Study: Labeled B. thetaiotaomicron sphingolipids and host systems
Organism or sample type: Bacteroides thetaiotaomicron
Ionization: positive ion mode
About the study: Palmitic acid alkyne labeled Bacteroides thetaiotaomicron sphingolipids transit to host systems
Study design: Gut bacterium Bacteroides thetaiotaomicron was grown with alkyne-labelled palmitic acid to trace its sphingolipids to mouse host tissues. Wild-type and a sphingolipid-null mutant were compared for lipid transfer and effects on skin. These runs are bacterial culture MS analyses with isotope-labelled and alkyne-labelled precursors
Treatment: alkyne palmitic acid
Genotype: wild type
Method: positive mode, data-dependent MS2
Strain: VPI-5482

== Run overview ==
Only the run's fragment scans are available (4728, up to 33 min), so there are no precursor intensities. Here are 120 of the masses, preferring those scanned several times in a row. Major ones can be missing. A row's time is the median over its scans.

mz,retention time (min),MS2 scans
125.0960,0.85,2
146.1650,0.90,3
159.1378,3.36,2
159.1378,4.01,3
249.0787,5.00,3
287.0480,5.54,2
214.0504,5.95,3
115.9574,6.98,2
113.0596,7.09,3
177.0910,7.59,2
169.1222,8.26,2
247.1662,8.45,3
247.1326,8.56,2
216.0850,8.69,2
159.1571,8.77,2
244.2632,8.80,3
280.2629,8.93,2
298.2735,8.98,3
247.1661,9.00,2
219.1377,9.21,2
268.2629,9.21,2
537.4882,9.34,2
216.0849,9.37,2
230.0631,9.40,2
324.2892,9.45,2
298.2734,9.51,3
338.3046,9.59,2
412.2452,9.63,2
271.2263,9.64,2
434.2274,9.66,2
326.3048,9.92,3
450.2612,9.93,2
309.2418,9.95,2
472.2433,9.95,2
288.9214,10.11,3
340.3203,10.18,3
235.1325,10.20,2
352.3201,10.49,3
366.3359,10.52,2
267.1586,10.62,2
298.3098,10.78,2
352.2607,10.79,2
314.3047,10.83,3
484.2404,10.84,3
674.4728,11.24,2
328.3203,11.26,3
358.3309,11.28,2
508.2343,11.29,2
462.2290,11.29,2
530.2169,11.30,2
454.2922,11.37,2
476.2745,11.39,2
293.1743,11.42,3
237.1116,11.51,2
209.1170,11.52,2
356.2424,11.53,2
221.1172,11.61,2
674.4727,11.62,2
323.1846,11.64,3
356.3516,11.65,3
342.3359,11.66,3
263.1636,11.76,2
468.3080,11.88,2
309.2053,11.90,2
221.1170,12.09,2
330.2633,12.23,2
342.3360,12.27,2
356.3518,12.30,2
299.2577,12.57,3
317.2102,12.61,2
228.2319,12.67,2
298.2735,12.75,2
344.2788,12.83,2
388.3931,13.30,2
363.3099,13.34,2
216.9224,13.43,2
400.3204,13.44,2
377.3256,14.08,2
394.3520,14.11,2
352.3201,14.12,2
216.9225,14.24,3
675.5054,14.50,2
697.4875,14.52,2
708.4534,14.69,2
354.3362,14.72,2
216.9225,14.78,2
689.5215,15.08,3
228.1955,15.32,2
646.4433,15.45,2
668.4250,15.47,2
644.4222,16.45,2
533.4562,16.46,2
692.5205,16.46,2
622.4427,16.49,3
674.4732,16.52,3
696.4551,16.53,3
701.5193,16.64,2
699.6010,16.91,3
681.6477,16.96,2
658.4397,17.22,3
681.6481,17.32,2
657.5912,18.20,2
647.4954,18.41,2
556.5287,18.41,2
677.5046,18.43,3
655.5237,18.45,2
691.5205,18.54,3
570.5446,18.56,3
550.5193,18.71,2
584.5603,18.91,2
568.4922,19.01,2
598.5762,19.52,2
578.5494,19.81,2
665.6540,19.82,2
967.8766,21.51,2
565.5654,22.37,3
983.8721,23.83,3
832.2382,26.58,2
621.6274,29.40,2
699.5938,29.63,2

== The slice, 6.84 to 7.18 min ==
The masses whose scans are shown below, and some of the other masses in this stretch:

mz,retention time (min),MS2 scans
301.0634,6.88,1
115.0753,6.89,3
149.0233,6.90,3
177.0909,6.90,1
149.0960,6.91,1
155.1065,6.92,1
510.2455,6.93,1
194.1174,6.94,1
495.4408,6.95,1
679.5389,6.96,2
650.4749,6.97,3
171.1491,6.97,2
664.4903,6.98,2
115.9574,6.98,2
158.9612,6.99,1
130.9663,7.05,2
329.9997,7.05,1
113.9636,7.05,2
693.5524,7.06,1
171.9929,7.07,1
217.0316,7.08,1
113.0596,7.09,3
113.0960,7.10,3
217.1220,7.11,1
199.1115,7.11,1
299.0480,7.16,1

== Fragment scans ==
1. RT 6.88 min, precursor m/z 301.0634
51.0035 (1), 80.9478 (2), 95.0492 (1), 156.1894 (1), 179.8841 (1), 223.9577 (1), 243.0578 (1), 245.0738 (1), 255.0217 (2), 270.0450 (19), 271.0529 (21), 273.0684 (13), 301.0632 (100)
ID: Candidate ion formulas, none certain: C15H13N2O3S+, score 0.66; C9H14N2NaO8+, score 0.12. If right, neutral C15H12N2O3S, [M+H]+. If C15H13N2O3S+: assigned ions: 273.0684 C14H13N2O2S+, 271.0529 C14H11N2O2S+, 255.0217 C13H7N2O2S+, 245.0738 C13H13N2OS+, 243.0578 C13H11N2OS+. Neutral losses: CO to 273.0684, CH2O to 271.0529.

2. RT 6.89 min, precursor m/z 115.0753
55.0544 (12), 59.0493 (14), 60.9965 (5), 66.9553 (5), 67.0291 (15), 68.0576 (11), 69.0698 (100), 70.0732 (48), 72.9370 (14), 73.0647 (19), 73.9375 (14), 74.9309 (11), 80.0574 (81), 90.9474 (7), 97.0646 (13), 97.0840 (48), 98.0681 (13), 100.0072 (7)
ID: Ion C6H11O2+, likely [M+H]+ of C6H10O2; structure open.

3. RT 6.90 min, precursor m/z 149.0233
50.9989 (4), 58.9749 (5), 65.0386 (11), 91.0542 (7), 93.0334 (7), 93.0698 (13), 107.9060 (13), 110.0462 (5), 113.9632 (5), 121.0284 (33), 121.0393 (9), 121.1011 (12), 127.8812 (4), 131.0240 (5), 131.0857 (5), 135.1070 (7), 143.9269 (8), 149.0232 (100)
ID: Composition C8H5O3+; not identified further.

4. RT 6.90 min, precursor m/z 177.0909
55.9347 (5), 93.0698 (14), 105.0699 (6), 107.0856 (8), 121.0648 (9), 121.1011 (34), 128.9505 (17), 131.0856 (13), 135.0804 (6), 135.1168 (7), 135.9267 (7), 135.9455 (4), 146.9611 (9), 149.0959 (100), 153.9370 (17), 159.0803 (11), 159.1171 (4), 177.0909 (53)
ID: Composition C11H13O2+; not identified further.
Peak assignments: m/z 93.0698 C7H9+ (C4H4O2 lost) | m/z 105.0699 C8H9+ (C3H4O2 lost) | m/z 107.0856 C8H11+ (C3H2O2 lost) | m/z 121.0648 C8H9O+ (C3H4O lost) | m/z 121.1011 C9H13+ (C2O2 lost) | m/z 131.0856 C10H11+ (CH2O2 lost) | m/z 135.0804 C9H11O+ (C2H2O lost) | m/z 149.0959 C10H13O+ (CO lost) | m/z 159.0803 C11H11O+ (H2O lost) | m/z 177.0909 C11H13O2+ (precursor)

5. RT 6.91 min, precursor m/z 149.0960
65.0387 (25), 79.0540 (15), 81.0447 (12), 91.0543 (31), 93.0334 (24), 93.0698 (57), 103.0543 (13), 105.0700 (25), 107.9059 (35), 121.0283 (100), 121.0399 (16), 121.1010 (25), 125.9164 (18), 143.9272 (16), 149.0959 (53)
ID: Composition C10H13O+; not identified further.
Structure candidates for C10H14O2 [M+H-H2O]+, most likely first: 13% Perillic acid, C=C(C)C1CC=C(C(=O)O)CC1 | 87% other
Peak assignments: m/z 65.0387 C5H5+ (C5H8O lost) | m/z 79.0540 C6H7+ (C4H6O lost) | m/z 91.0543 C7H7+ (C3H6O lost) | m/z 93.0334 C6H5O+ (C4H8 lost) | m/z 93.0698 C7H9+ (C3H4O lost) | m/z 103.0543 C8H7+ (C2H6O lost) | m/z 105.0700 C8H9+ (C2H4O lost) | m/z 121.1010 C9H13+ (CO lost) | m/z 149.0959 C10H13O+ (precursor)

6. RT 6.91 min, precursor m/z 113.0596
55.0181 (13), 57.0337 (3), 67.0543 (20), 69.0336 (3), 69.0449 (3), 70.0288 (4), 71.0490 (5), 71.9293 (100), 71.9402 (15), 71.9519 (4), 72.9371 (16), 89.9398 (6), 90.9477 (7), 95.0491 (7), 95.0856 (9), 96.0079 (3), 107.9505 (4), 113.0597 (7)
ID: Ion C6H9O2+, likely [M+H]+ of C6H8O2; structure open. Some main peaks are unassigned, so the spectrum may be mixed.

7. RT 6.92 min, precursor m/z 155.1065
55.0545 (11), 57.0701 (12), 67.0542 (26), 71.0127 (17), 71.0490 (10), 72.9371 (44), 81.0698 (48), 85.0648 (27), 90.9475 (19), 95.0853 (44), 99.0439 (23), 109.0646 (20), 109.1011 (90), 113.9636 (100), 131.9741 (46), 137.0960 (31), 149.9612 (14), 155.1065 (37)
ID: Ion C9H15O2+, likely [M+H]+ of C9H14O2; structure open.
Peak assignments: m/z 55.0545 C4H7+ | m/z 57.0701 C4H9+ (C5H6O2 lost) | m/z 67.0542 C5H7+ (C4H8O2 lost) | m/z 71.0127 C3H3O2+ (C6H12 lost) | m/z 71.0490 C4H7O+ (C5H8O lost) | m/z 81.0698 C6H9+ (C3H6O2 lost) | m/z 85.0648 C5H9O+ (C4H6O lost) | m/z 95.0853 C7H11+ (C2H4O2 lost) | m/z 99.0439 C5H7O2+ (C4H8 lost) | m/z 109.0646 C7H9O+ (C2H6O lost) | m/z 109.1011 C8H13+ (CH2O2 lost) | m/z 137.0960 C9H13O+ (H2O lost) | m/z 155.1065 C9H15O2+ (precursor)

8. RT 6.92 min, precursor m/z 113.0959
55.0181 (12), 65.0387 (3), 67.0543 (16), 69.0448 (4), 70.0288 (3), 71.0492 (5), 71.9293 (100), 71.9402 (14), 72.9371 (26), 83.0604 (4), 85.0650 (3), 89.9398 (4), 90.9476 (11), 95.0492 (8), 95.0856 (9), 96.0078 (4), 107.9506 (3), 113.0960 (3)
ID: Ion C7H13O+, likely [M+H]+ of C7H12O; structure open. Some main peaks are unassigned, so the spectrum may be mixed.

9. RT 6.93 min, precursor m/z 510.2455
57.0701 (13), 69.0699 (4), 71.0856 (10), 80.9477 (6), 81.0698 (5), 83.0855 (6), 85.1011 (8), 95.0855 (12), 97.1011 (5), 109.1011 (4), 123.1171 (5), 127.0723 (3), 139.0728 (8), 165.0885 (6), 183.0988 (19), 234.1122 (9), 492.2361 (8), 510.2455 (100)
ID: Candidate ion formulas, none certain: C27H37NNaO7+, score 0.68. If right, neutral C27H37NO7, [M+Na]+. If C27H37NNaO7+: fragment formulas: 492.2361 C27H35NNaO6+, 234.1122 C13H16NO3+, 183.0988 C8H16NaO3+, 165.0885 C8H14NaO2+, 139.0728 C6H12NaO2+, 127.0723 C5H12NaO2+, 123.1171 C9H15+, 109.1011 C8H13+, 97.1011 C7H13+, 95.0855 C7H11+, 85.1011 C6H13+, 83.0855 C6H11+, 81.0698 C6H9+, 71.0856 C5H11+, 69.0699 C5H9+, 57.0701 C4H9+.

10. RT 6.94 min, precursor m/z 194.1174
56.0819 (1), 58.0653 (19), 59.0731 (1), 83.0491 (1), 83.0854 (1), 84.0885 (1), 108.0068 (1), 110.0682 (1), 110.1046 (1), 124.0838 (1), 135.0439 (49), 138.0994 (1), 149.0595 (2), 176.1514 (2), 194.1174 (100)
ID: [M]+ of C11H16NO2; a weak lead is (4-carboxyphenyl)methyl-trimethylazanium, C[N+](C)(C)Cc1ccc(C(=O)O)cc1 or something close to it.
Structure candidates for C11H16NO2 [M]+, most likely first: 34% (4-carboxyphenyl)methyl-trimethylazanium, C[N+](C)(C)Cc1ccc(C(=O)O)cc1 | 6% (3-carboxyphenyl)methyl-trimethylazanium, C[N+](C)(C)Cc1cccc(C(=O)O)c1 | 60% other
Peak assignments: m/z 58.0653 C3H8N+ | m/z 135.0439 C8H7O2+ (C3H9N lost) | m/z 194.1174 C11H16NO2+ (precursor)

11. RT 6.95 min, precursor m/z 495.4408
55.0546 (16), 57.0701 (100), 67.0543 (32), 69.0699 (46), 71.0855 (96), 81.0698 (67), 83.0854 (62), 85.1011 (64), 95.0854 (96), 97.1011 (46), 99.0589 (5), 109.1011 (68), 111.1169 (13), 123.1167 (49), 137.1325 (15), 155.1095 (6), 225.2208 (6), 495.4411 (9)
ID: Composition C31H59O4+; not identified further. Class: Glycerolipids.
Peak assignments: m/z 55.0546 C4H7+ | m/z 57.0701 C4H9+ | m/z 67.0543 C5H7+ | m/z 69.0699 C5H9+ | m/z 71.0855 C5H11+ | m/z 81.0698 C6H9+ | m/z 83.0854 C6H11+ | m/z 85.1011 C6H13+ | m/z 95.0854 C7H11+ | m/z 97.1011 C7H13+ | m/z 109.1011 C8H13+ | m/z 111.1169 C8H15+ | m/z 123.1167 C9H15+ | m/z 137.1325 C10H17+ | m/z 225.2208 C15H29O+ | m/z 495.4411 C31H59O4+ (precursor)

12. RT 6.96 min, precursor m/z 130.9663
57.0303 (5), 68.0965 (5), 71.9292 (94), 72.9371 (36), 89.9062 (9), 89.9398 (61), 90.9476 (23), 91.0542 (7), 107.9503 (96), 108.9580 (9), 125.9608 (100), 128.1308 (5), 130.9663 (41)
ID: Reads as inorganic or metal-containing ion.

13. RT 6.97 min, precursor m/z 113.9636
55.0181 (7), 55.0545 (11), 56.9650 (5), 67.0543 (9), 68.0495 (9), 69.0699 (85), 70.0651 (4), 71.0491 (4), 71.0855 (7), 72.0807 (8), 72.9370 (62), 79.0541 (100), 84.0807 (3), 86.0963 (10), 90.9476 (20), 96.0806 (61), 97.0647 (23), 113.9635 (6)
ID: Likely iron adduct ion: FeC2H4NO+.

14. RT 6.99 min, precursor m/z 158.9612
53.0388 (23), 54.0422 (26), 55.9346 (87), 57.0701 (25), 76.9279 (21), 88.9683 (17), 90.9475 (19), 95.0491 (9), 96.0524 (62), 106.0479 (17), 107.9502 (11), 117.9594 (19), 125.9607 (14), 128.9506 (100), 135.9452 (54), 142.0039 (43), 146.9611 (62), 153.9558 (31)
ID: Reads as inorganic or metal-containing ion.

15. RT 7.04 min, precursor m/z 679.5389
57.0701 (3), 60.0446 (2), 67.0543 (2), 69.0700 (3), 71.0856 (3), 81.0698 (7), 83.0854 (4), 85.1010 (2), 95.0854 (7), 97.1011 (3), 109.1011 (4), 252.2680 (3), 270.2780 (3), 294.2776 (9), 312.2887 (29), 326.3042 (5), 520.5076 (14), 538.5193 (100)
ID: Likely the lipid PE-Cer 34:0;O3 (C36H75N2O7P, [M+H]+).
Peak assignments: m/z 81.0698 C6H9+ | m/z 83.0854 C6H11+ | m/z 95.0854 C7H11+ | m/z 109.1011 C8H13+ | m/z 312.2887 C19H38NO2+ | m/z 326.3042 C20H40NO2+ | m/z 520.5076 C34H66NO2+ | m/z 538.5193 C34H68NO3+

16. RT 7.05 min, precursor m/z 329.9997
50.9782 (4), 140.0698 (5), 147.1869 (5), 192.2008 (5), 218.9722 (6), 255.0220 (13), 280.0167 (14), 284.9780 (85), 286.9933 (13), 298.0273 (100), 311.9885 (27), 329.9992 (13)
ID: Candidate ion formulas, none certain: C14H8N3O3S2+, score 0.66; C14H10FKNO3S+, score 0.10. If right, neutral C14H7N3O3S2, [M+H]+. If C14H8N3O3S2+: fragments: 298.0273 C14H8N3O3S+, 286.9933 C13H7N2O2S2+, 255.0220 C13H7N2O2S+. Neutral losses: H2O to 311.9885, HNCO to 286.9933, CH3NO to 284.9780.

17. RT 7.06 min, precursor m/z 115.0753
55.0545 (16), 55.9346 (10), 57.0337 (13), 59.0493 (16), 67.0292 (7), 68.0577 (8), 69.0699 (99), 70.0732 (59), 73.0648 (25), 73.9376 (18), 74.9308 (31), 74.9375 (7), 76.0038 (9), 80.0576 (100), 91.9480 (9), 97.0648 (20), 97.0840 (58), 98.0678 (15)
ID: Ion C6H11O2+, likely [M+H]+ of C6H10O2; structure open.

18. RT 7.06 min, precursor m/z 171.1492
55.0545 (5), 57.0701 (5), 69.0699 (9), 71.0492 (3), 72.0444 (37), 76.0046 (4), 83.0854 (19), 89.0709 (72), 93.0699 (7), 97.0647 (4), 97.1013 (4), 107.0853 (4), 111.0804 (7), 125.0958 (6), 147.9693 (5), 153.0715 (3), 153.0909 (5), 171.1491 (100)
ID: [M+H]+ of C9H18N2O; a weak lead is 3-Cyclohexyl-1,1-dimethylurea, CN(C)C(=O)NC1CCCCC1 or something close to it.
Structure candidates for C9H18N2O [M+H]+, most likely first: 30% 3-Cyclohexyl-1,1-dimethylurea, CN(C)C(=O)NC1CCCCC1 | 70% other
Peak assignments: m/z 55.0545 C4H7+ | m/z 57.0701 C4H9+ | m/z 69.0699 C5H9+ | m/z 71.0492 C4H7O+ | m/z 72.0444 C3H6NO+ (C6H13N lost) | m/z 83.0854 C6H11+ (C3H8N2O lost) | m/z 89.0709 C3H9N2O+ (C6H10 lost) | m/z 93.0699 C7H9+ | m/z 97.0647 C6H9O+ (C3H10N2 lost) | m/z 97.1013 C7H13+ (C2H6N2O lost) | m/z 107.0853 C8H11+ | m/z 111.0804 C7H11O+ (C2H8N2 lost) | m/z 125.0958 C8H13O+ (CH6N2 lost) | m/z 171.1491 C9H19N2O+ (precursor)

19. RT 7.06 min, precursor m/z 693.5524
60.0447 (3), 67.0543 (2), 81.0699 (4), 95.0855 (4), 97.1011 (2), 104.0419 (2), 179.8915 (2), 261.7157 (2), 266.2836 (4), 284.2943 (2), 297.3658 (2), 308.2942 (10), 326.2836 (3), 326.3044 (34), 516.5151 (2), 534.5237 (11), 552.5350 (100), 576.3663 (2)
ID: Ion C37H78N2O7P+, likely [M+H]+ of C37H77N2O7P; structure open. Class: Organic phosphoric acids and derivatives.
Peak assignments: m/z 81.0699 C6H9+ | m/z 266.2836 C18H36N+ | m/z 308.2942 C20H38NO+ | m/z 326.3044 C20H40NO2+ | m/z 534.5237 C35H68NO2+ | m/z 552.5350 C35H70NO3+

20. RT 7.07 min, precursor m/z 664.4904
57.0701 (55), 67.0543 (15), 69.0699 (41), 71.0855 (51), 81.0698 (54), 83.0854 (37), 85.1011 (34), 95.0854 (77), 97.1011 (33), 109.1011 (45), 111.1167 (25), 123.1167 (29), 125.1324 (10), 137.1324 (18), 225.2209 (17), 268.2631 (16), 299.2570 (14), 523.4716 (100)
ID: Level 3: PE 30:0 | C35H70NO8P | [M+H]+.
Peak assignments: m/z 57.0701 C4H9+ | m/z 67.0543 C5H7+ | m/z 69.0699 C5H9+ | m/z 71.0855 C5H11+ | m/z 81.0698 C6H9+ | m/z 83.0854 C6H11+ | m/z 85.1011 C6H13+ | m/z 95.0854 C7H11+ | m/z 97.1011 C7H13+ | m/z 109.1011 C8H13+ | m/z 111.1167 C8H15+ | m/z 123.1167 C9H15+ | m/z 125.1324 C9H17+ | m/z 137.1324 C10H17+ | m/z 225.2209 C15H29O+ | m/z 268.2631 C17H34NO+ | m/z 299.2570 C18H35O3+ | m/z 523.4716 C33H63O4+

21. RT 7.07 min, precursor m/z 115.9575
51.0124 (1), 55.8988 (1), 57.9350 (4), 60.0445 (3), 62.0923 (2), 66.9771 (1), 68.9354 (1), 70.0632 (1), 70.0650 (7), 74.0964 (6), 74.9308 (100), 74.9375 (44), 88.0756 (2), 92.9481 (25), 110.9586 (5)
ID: No annotation.

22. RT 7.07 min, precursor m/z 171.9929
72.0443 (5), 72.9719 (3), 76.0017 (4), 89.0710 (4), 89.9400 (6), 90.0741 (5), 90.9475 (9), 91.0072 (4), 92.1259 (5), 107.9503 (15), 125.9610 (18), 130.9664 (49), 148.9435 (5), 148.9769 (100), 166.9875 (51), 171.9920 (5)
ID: Reads as inorganic or metal-containing ion.

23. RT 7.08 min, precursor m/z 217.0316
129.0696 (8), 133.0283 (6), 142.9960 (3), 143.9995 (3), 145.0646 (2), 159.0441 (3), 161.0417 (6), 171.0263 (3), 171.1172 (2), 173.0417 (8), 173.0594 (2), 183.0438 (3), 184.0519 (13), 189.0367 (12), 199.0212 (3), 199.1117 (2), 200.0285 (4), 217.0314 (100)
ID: Composition C12H9O2S+; not identified further.
Peak assignments: m/z 129.0696 C10H9+ (C2O2S lost) | m/z 133.0283 C8H5O2+ (C4H4S lost) | m/z 145.0646 C10H9O+ (C2OS lost) | m/z 159.0441 C10H7O2+ (C2H2S lost) | m/z 161.0417 C10H9S+ (C2O2 lost) | m/z 171.0263 C11H7S+ (CH2O2 lost) | m/z 173.0417 C11H9S+ (CO2 lost) | m/z 173.0594 C11H9O2+ (CS lost) | m/z 183.0438 C12H7O2+ (H2S lost) | m/z 184.0519 C12H8O2+• | m/z 189.0367 C11H9OS+ (CO lost) | m/z 199.0212 C12H7OS+ (H2O lost) | m/z 200.0285 C12H8OS+• | m/z 217.0314 C12H9O2S+ (precursor)

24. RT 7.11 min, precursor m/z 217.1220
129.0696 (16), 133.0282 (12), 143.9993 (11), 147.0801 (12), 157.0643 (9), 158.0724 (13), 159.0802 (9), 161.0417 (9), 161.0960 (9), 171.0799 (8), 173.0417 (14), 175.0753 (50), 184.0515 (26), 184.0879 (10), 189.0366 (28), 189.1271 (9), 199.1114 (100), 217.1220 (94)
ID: Composition C14H17O2+; not identified further.
Peak assignments: m/z 129.0696 C10H9+ (C4H8O2 lost) | m/z 133.0282 C8H5O2+ (C6H12 lost) | m/z 147.0801 C10H11O+ (C4H6O lost) | m/z 157.0643 C11H9O+ (C3H8O lost) | m/z 158.0724 C11H10O+• | m/z 159.0802 C11H11O+ (C3H6O lost) | m/z 161.0960 C11H13O+ (C3H4O lost) | m/z 171.0799 C12H11O+ (C2H6O lost) | m/z 175.0753 C11H11O2+ (C3H6 lost) | m/z 189.1271 C13H17O+ (CO lost) | m/z 199.1114 C14H15O+ (H2O lost) | m/z 217.1220 C14H17O2+ (precursor)

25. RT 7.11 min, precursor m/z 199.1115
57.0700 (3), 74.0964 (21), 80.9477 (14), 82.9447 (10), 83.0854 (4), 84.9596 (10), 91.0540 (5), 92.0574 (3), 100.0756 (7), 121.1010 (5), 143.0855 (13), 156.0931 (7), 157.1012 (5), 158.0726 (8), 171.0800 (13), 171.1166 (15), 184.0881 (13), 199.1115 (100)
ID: Composition C14H15O+; not identified further.
Peak assignments: m/z 57.0700 C4H9+ | m/z 83.0854 C6H11+ | m/z 91.0540 C7H7+ | m/z 143.0855 C11H11+ (C3H4O lost) | m/z 156.0931 C12H12+• | m/z 157.1012 C12H13+ (C2H2O lost) | m/z 158.0726 C11H10O+• | m/z 171.0800 C12H11O+ (C2H4 lost) | m/z 171.1166 C13H15+ (CO lost) | m/z 184.0881 C13H12O+• | m/z 199.1115 C14H15O+ (precursor)

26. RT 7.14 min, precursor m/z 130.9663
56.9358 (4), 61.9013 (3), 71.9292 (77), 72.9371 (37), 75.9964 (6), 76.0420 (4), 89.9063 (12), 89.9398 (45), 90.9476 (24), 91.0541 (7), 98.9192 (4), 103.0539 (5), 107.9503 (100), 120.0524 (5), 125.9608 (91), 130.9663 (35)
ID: Reads as inorganic or metal-containing ion.

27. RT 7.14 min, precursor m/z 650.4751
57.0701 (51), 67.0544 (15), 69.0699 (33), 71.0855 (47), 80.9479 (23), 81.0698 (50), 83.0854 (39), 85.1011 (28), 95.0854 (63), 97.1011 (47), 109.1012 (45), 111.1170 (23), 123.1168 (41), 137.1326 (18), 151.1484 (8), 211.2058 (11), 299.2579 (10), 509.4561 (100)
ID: Fragments are those of a phosphatidylethanolamine. Mass fits PE 29:0, C34H68NO8P, as [M+H]+.
Peak assignments: m/z 57.0701 C4H9+ | m/z 67.0544 C5H7+ | m/z 69.0699 C5H9+ | m/z 71.0855 C5H11+ | m/z 81.0698 C6H9+ | m/z 83.0854 C6H11+ | m/z 85.1011 C6H13+ | m/z 95.0854 C7H11+ | m/z 97.1011 C7H13+ | m/z 109.1012 C8H13+ | m/z 111.1170 C8H15+ | m/z 123.1168 C9H15+ | m/z 137.1326 C10H17+ | m/z 151.1484 C11H19+ | m/z 211.2058 C14H27O+ | m/z 299.2579 C18H35O3+ | m/z 509.4561 C32H61O4+

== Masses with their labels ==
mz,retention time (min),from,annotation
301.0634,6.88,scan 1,unassigned
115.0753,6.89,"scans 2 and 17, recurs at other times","probably C6H10O2 [M+H]+ (perhaps background, or a peak's tail)"
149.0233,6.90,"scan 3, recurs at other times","probably C8H5O3+ (perhaps background, or a peak's tail)"
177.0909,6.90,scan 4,C11H13O2+
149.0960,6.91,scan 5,C10H13O+
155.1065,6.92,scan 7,probably C9H14O2 [M+H]+
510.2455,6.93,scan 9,unassigned
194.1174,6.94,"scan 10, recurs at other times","tentatively (4-carboxyphenyl)methyl-trimethylazanium or an isomer, C11H16NO2 [M]+, usually a lab contaminant (perhaps background, or a peak's tail)"
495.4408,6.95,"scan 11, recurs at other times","C31H59O4+ (perhaps background, or a peak's tail)"
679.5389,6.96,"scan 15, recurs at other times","likely PE-Cer 34:0;O3, C36H75N2O7P [M+H]+ (perhaps background, or a peak's tail)"
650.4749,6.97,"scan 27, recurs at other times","PE 29:0, C34H68NO8P [M+H]+ (perhaps background, or a peak's tail)"
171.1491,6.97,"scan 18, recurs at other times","tentatively 3-Cyclohexyl-1,1-dimethylurea or an isomer, C9H18N2O [M+H]+ (perhaps background, or a peak's tail)"
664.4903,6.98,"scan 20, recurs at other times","PE 30:0, C35H70NO8P [M+H]+ (perhaps background, or a peak's tail)"
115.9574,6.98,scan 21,unassigned
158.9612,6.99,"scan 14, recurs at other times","probably an inorganic or metal-containing ion (perhaps background, or a peak's tail)"
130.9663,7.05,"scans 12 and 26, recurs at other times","probably an inorganic or metal-containing ion (perhaps background, or a peak's tail)"
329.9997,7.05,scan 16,unassigned
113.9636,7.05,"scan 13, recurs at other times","probably an iron adduct ion (perhaps background, or a peak's tail)"
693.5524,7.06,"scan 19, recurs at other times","probably C37H77N2O7P [M+H]+ (perhaps background, or a peak's tail)"
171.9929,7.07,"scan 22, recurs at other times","probably an inorganic or metal-containing ion (perhaps background, or a peak's tail)"
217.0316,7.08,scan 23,C12H9O2S+
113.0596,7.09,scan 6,probably C6H8O2 [M+H]+ (the spectrum may be mixed)
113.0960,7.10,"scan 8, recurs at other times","probably C7H12O [M+H]+ (the spectrum may be mixed) (perhaps background, or a peak's tail)"
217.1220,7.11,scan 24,C14H17O2+
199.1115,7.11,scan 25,C14H15O+
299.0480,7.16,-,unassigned